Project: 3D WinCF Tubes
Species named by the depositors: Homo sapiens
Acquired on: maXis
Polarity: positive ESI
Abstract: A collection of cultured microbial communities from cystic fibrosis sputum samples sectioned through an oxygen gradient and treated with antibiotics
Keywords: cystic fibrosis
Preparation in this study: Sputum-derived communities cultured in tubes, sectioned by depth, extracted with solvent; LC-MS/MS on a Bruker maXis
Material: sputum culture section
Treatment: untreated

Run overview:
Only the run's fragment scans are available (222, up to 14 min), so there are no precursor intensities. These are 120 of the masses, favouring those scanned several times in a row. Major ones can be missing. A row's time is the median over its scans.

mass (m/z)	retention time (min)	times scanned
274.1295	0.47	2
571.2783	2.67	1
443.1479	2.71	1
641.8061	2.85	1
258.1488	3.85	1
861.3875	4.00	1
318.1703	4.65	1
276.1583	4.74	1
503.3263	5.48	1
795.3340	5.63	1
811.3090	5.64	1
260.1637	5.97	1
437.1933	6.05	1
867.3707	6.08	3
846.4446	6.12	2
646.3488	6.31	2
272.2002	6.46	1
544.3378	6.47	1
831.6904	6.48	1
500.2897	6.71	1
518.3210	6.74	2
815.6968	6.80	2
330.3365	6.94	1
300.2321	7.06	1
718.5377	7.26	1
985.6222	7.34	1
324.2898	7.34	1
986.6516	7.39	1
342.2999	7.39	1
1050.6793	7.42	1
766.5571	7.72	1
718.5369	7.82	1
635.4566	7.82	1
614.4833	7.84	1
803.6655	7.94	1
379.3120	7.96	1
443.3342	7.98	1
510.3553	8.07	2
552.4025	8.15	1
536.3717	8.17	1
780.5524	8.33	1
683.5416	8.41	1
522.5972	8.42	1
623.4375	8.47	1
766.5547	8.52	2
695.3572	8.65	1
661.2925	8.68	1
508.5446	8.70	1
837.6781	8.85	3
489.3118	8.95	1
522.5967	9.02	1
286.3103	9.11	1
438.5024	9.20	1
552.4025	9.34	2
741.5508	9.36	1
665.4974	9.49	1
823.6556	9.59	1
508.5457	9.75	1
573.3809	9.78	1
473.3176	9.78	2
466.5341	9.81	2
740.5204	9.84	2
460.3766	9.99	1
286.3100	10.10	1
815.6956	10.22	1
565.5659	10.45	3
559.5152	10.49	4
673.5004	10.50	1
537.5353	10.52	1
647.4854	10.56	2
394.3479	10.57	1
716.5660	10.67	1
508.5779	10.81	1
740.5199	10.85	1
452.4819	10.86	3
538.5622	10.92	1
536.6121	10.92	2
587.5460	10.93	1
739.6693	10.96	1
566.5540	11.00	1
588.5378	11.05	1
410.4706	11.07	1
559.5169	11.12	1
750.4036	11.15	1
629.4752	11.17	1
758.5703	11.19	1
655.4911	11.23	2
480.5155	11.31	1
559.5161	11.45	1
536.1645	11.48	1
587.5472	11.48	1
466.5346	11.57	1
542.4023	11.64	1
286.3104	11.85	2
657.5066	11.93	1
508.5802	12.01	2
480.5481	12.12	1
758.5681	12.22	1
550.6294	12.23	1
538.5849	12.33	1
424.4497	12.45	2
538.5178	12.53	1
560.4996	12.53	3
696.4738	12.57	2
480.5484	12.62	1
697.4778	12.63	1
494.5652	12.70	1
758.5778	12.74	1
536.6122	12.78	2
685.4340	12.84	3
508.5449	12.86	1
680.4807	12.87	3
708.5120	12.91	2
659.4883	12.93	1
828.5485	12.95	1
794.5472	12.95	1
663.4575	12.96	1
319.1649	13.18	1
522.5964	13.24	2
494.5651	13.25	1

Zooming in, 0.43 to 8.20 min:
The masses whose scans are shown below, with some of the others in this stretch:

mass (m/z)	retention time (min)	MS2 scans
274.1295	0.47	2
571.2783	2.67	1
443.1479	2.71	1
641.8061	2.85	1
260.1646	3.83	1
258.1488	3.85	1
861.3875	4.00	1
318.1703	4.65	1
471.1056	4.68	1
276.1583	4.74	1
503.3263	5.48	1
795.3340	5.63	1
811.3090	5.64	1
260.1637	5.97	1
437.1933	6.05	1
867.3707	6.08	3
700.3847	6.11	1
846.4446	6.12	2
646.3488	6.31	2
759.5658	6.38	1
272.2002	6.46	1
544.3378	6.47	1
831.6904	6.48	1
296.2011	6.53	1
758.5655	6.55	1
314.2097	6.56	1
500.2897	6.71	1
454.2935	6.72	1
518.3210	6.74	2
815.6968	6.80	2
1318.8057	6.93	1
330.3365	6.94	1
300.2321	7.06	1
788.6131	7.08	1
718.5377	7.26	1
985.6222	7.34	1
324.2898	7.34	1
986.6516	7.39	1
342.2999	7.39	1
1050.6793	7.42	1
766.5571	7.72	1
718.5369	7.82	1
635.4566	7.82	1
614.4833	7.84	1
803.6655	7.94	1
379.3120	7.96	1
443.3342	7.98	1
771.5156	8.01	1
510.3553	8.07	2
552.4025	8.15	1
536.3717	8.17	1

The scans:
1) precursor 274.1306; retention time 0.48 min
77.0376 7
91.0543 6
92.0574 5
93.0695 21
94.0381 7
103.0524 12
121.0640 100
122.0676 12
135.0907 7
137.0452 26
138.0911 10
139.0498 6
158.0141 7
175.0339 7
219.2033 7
By mass alone: 93.0695 C7H9+, 91.0543 C7H7+.

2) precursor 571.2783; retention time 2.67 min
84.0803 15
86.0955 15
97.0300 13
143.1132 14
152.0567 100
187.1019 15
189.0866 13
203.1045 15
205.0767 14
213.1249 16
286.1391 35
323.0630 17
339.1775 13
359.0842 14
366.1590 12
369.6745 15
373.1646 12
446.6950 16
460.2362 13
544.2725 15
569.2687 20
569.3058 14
By mass alone: 86.0955 C5H12N+, 84.0803 C5H10N+.

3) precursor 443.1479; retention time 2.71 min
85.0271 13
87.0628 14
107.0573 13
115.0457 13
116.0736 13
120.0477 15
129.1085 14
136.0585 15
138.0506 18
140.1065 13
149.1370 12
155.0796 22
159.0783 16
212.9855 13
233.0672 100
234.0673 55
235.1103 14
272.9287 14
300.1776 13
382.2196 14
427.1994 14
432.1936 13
Best ion formula, uncertain: C26H20N4NaO2+. Another ion of the same compound would help confirm this.

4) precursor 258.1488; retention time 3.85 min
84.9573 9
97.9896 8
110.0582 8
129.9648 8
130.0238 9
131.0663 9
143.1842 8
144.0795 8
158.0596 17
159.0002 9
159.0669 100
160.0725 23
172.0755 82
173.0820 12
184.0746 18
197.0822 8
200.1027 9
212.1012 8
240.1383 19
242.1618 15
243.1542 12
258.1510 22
C16H20NO2+; most likely C16H19NO2 as [M+H]+. No structure assigned. Estimated probability 0.94.
Annotated peaks:
- 258.1510 = precursor
- 240.1383 = C16H18NO+ (loss of H2O)
- 172.0755 = C11H10NO+ (loss of C5H10O)
- 158.0596 = C10H8NO+ (loss of C6H12O)
- 144.0795 = C10H10N+ (loss of C6H10O2)

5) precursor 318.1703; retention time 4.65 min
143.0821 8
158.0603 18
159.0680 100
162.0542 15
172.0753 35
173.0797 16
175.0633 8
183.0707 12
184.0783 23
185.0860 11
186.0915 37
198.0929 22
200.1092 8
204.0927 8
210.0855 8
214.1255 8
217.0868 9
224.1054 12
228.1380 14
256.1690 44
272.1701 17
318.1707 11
Ion formula C18H24NO4+; adduct and structure open. Estimated probability 0.95.
Annotated peaks:
- 318.1707 = precursor
- 256.1690 = C17H22NO+ (loss of CH2O3)
- 228.1380 = C15H18NO+ (loss of C3H6O3)
- 224.1054 = C15H14NO+
- 217.0868 = C13H13O3+ (loss of C5H11NO)
- 186.0915 = C12H12NO+ (loss of C6H12O3)
- 172.0753 = C11H10NO+ (loss of C7H14O3)
- 162.0542 = C9H8NO2+ (loss of C9H16O2)
- 158.0603 = C10H8NO+ (loss of C8H16O3)

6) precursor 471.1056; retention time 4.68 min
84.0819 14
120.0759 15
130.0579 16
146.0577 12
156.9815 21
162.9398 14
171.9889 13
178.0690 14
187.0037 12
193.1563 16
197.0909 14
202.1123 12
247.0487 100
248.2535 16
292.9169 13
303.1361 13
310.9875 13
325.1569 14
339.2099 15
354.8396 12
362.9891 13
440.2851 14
Best ion formula, uncertain: C26H16N4NaO4+. Another ion of the same compound would help confirm this.

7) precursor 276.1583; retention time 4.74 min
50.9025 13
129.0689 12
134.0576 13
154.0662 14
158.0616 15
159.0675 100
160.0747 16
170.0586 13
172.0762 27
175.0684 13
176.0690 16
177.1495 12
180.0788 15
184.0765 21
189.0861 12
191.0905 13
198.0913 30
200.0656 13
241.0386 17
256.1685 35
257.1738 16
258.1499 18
C16H22NO3+; most likely C16H21NO3 as [M+H]+. No structure assigned. Much of the strong signal is not assigned to this ion.

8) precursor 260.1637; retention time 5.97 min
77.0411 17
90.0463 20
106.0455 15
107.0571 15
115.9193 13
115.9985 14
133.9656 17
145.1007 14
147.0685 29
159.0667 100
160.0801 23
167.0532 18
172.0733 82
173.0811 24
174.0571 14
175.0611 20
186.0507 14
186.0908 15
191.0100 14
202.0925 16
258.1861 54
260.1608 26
C16H22NO2+; most likely C16H21NO2 as [M+H]+. No structure assigned. Much of the strong signal is not assigned to this ion.

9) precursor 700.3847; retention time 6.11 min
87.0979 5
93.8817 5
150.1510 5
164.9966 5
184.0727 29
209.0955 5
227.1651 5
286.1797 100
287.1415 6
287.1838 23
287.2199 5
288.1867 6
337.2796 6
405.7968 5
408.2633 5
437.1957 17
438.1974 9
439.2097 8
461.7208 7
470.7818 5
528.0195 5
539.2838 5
Unassigned.

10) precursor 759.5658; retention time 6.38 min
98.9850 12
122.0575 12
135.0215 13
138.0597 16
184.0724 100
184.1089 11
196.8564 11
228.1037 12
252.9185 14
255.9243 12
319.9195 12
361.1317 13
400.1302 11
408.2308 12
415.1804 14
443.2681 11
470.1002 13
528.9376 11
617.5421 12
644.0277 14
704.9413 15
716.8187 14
Best ion formula, uncertain: C41H80N2O8P+.

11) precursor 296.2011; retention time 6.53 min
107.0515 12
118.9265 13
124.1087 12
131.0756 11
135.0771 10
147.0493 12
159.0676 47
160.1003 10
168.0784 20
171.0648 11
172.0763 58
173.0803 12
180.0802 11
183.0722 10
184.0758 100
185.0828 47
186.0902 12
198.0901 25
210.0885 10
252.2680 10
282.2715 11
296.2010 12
Tentative formulas, best first: C20H26NO+ 0.88. If right, neutral C20H25NO, [M+H]+. Assuming C20H26NO+: assigned product ions: 198.0901 C13H12NO+, 186.0902 C12H12NO+, 180.0802 C13H10N+, 172.0763 C11H10NO+.

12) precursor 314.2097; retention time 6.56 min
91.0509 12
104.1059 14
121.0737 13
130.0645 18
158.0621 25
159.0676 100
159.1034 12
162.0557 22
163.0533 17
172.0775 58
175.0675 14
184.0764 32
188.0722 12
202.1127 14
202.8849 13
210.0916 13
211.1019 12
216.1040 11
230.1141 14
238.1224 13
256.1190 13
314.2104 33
By mass alone: 130.0645 C9H8N+, 104.1059 C5H14NO+. Possible markers: 130.0645 (indole methylene).

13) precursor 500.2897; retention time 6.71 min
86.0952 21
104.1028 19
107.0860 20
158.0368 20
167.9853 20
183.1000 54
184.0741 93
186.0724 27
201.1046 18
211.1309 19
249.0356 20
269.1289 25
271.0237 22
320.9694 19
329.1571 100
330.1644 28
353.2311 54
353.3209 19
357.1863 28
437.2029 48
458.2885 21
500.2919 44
By mass alone: 107.0860 C8H11+, 86.0952 C5H12N+.

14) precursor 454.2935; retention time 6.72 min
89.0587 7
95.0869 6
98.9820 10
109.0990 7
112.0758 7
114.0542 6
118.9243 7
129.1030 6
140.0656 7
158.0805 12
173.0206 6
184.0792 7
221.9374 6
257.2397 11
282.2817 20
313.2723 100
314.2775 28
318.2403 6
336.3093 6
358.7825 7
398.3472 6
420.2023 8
Ion formula C21H45NO7P+; adduct and structure open. Estimated probability 0.93. Class: Glycerophospholipids.
Annotated peaks:
- 318.2403 = C20H32NO2+
- 313.2723 = C19H37O3+ (loss of C2H8NO4P)
- 173.0206 = C3H10O6P+
- 158.0805 = C7H12NO3+
- 114.0542 = C5H8NO2+
- 112.0758 = C6H10NO+
- 89.0587 = C4H9O2+

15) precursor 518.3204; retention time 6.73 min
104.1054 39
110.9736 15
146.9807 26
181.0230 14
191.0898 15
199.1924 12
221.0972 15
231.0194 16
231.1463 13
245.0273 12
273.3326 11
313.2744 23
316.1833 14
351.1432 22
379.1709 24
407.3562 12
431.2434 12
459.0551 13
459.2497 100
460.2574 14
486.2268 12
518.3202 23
A weak lead: LPC 16:0, C24H50NO7P, [M+Na]+. Estimated probability 0.65.
Annotated peaks:
- 518.3202 = precursor
- 459.2497 = C21H41NaO7P+ (loss of C3H9N)
- 313.2744 = C19H37O3+
- 181.0230 = C3H11NaO5P+
- 146.9807 = C2H5NaO4P+
- 104.1054 = C5H14NO+

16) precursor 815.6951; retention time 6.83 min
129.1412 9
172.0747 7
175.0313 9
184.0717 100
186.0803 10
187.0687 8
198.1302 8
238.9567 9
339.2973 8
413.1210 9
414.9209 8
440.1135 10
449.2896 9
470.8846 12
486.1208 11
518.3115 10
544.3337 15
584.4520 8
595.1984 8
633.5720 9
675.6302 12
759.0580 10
[M+H]+ of SM 42:1;O2, C47H95N2O6P (rule-based lipid annotation).
Annotated peaks:
- 339.2973 = C20H39N2O2+
- 172.0747 = C11H10NO+

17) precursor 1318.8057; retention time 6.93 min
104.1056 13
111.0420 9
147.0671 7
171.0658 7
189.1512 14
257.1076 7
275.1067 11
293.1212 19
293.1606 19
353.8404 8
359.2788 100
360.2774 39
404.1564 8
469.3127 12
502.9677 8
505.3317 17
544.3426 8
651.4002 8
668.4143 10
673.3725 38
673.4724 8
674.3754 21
Best ion formula, uncertain: C64H120NO26+. Another ion of the same compound would help confirm this. Estimated probability 0.74.
Annotated peaks:
- 404.1564 = C17H26NO10+
- 359.2788 = C20H39O5+
- 293.1212 = C12H21O8+
- 275.1067 = C19H15O2+
- 171.0658 = C8H11O4+

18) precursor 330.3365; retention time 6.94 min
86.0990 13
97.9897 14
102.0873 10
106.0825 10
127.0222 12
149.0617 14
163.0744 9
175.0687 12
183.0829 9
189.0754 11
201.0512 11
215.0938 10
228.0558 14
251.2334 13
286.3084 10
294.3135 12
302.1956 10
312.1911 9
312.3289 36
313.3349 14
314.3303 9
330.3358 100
Best ion formula, uncertain: C20H44NO2+.

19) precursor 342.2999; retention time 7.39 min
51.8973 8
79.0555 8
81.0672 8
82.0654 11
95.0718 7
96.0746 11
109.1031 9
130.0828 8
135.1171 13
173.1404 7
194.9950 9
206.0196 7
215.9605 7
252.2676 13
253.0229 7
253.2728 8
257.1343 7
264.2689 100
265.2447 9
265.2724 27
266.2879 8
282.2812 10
A weak lead: Cer 20:1;O2, C20H39NO3, [M+H]+. Estimated probability 0.58.
Annotated peaks:
- 264.2689 = C18H34N+ (loss of C2H6O3)
- 252.2676 = C17H34N+ (loss of C3H6O3)
- 135.1171 = C10H15+
- 82.0654 = C5H8N+

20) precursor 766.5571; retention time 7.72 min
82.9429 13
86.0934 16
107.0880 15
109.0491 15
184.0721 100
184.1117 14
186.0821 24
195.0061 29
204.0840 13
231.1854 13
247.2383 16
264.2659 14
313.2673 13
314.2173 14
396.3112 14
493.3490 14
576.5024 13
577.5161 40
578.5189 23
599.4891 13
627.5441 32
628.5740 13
Level 3: PG 34:1 | C40H77O10P | [M+NH4]+. Only the total of carbons and double bonds is known.
Annotated peaks:
- 627.5441 = C38H76O4P+ (loss of C2H5NO6)
- 577.5161 = C37H69O4+
- 396.3112 = C23H42NO4+
- 264.2659 = C18H34N+
- 184.1117 = C13H14N+
- 109.0491 = C3H9O4+

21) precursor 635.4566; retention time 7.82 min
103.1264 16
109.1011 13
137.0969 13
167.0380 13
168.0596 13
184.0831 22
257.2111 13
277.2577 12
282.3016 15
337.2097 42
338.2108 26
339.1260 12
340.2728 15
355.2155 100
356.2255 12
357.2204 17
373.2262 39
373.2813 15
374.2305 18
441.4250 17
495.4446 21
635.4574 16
By mass alone: 137.0969 C9H13O+, 109.1011 C8H13+.

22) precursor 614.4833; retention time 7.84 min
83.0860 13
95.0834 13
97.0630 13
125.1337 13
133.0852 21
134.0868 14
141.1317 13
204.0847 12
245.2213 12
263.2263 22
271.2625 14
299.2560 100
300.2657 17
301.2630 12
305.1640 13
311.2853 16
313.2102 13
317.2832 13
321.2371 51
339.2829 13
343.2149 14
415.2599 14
Best ion formula, uncertain: C31H68NO10+. A better scan would help confirm this.

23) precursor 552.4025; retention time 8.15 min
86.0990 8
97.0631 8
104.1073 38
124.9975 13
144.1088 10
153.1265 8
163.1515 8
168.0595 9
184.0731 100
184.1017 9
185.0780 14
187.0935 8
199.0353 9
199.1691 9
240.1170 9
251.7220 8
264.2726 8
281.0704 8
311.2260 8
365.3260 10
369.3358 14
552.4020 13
[M+H]+ of LPC 20:0, C28H58NO7P (rule-based lipid annotation). Branching and the place of the chain on the backbone are not determined.
Annotated peaks:
- 552.4020 = precursor
- 369.3358 = C23H45O3+ (loss of C5H14NO4P)
- 199.1691 = C12H23O2+
- 199.0353 = C5H12O6P+
- 153.1265 = C10H17O+
- 104.1073 = C5H14NO+
- 97.0631 = C6H9O+

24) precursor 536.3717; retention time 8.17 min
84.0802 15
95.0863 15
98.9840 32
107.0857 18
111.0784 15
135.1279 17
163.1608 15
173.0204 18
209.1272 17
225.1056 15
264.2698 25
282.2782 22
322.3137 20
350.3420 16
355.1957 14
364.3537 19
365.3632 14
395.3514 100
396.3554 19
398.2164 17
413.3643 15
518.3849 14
[M+H]+ of LPE 22:1, C27H54NO7P (rule-based lipid annotation).
Annotated peaks:
- 413.3643 = C25H49O4+ (loss of C2H6NO3P)
- 395.3514 = C25H47O3+ (loss of C2H8NO4P)
- 364.3537 = C24H46NO+ (loss of C3H9O6P)
- 350.3420 = C23H44NO+ (loss of C4H11O6P)
- 282.2782 = C18H36NO+
- 264.2698 = C18H34N+
- 173.0204 = C3H10O6P+
- 107.0857 = C8H11+
- 98.9840 = H4O4P+
- 95.0863 = C7H11+
- 84.0802 = C5H10N+

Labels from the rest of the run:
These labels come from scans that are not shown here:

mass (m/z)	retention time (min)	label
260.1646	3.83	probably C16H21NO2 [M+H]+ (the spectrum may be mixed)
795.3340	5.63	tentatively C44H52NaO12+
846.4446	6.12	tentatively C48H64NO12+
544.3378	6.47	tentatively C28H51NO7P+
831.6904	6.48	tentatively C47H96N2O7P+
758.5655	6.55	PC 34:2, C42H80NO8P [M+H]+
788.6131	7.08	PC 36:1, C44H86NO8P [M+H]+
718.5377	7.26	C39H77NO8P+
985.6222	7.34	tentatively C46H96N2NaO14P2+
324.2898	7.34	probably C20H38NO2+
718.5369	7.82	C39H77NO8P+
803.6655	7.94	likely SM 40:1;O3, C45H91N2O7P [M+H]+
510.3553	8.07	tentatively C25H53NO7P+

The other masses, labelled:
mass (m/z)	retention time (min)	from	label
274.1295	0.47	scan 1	no label
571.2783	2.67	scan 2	no label
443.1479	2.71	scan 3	tentatively C26H20N4NaO2+
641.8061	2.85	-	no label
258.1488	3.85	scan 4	probably C16H19NO2 [M+H]+
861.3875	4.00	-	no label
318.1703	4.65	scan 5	C18H24NO4+
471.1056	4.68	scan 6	tentatively C26H16N4NaO4+
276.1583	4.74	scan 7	probably C16H21NO3 [M+H]+ (the spectrum may be mixed)
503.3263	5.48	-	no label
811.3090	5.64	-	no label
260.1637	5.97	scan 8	probably C16H21NO2 [M+H]+ (the spectrum may be mixed)
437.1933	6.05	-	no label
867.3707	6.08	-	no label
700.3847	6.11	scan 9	no label
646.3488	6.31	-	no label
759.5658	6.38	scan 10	tentatively C41H80N2O8P+
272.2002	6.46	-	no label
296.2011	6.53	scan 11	no label
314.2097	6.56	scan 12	no label
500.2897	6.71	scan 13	no label
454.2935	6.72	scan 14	C21H45NO7P+
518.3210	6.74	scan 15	tentatively LPC 16:0, C24H50NO7P [M+Na]+
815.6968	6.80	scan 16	SM 42:1;O2, C47H95N2O6P [M+H]+
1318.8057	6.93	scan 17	tentatively C64H120NO26+
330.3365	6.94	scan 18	tentatively C20H44NO2+
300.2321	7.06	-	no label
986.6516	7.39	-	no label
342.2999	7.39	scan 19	tentatively Cer 20:1;O2, C20H39NO3 [M+H]+
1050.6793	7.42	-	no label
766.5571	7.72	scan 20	PG 34:1 or its isomer BMP, C40H77O10P [M+NH4]+
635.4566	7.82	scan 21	no label
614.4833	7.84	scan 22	tentatively C31H68NO10+
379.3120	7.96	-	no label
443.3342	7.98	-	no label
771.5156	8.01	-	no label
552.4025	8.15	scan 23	LPC 20:0, C28H58NO7P [M+H]+
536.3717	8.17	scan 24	LPE 22:1, C27H54NO7P [M+H]+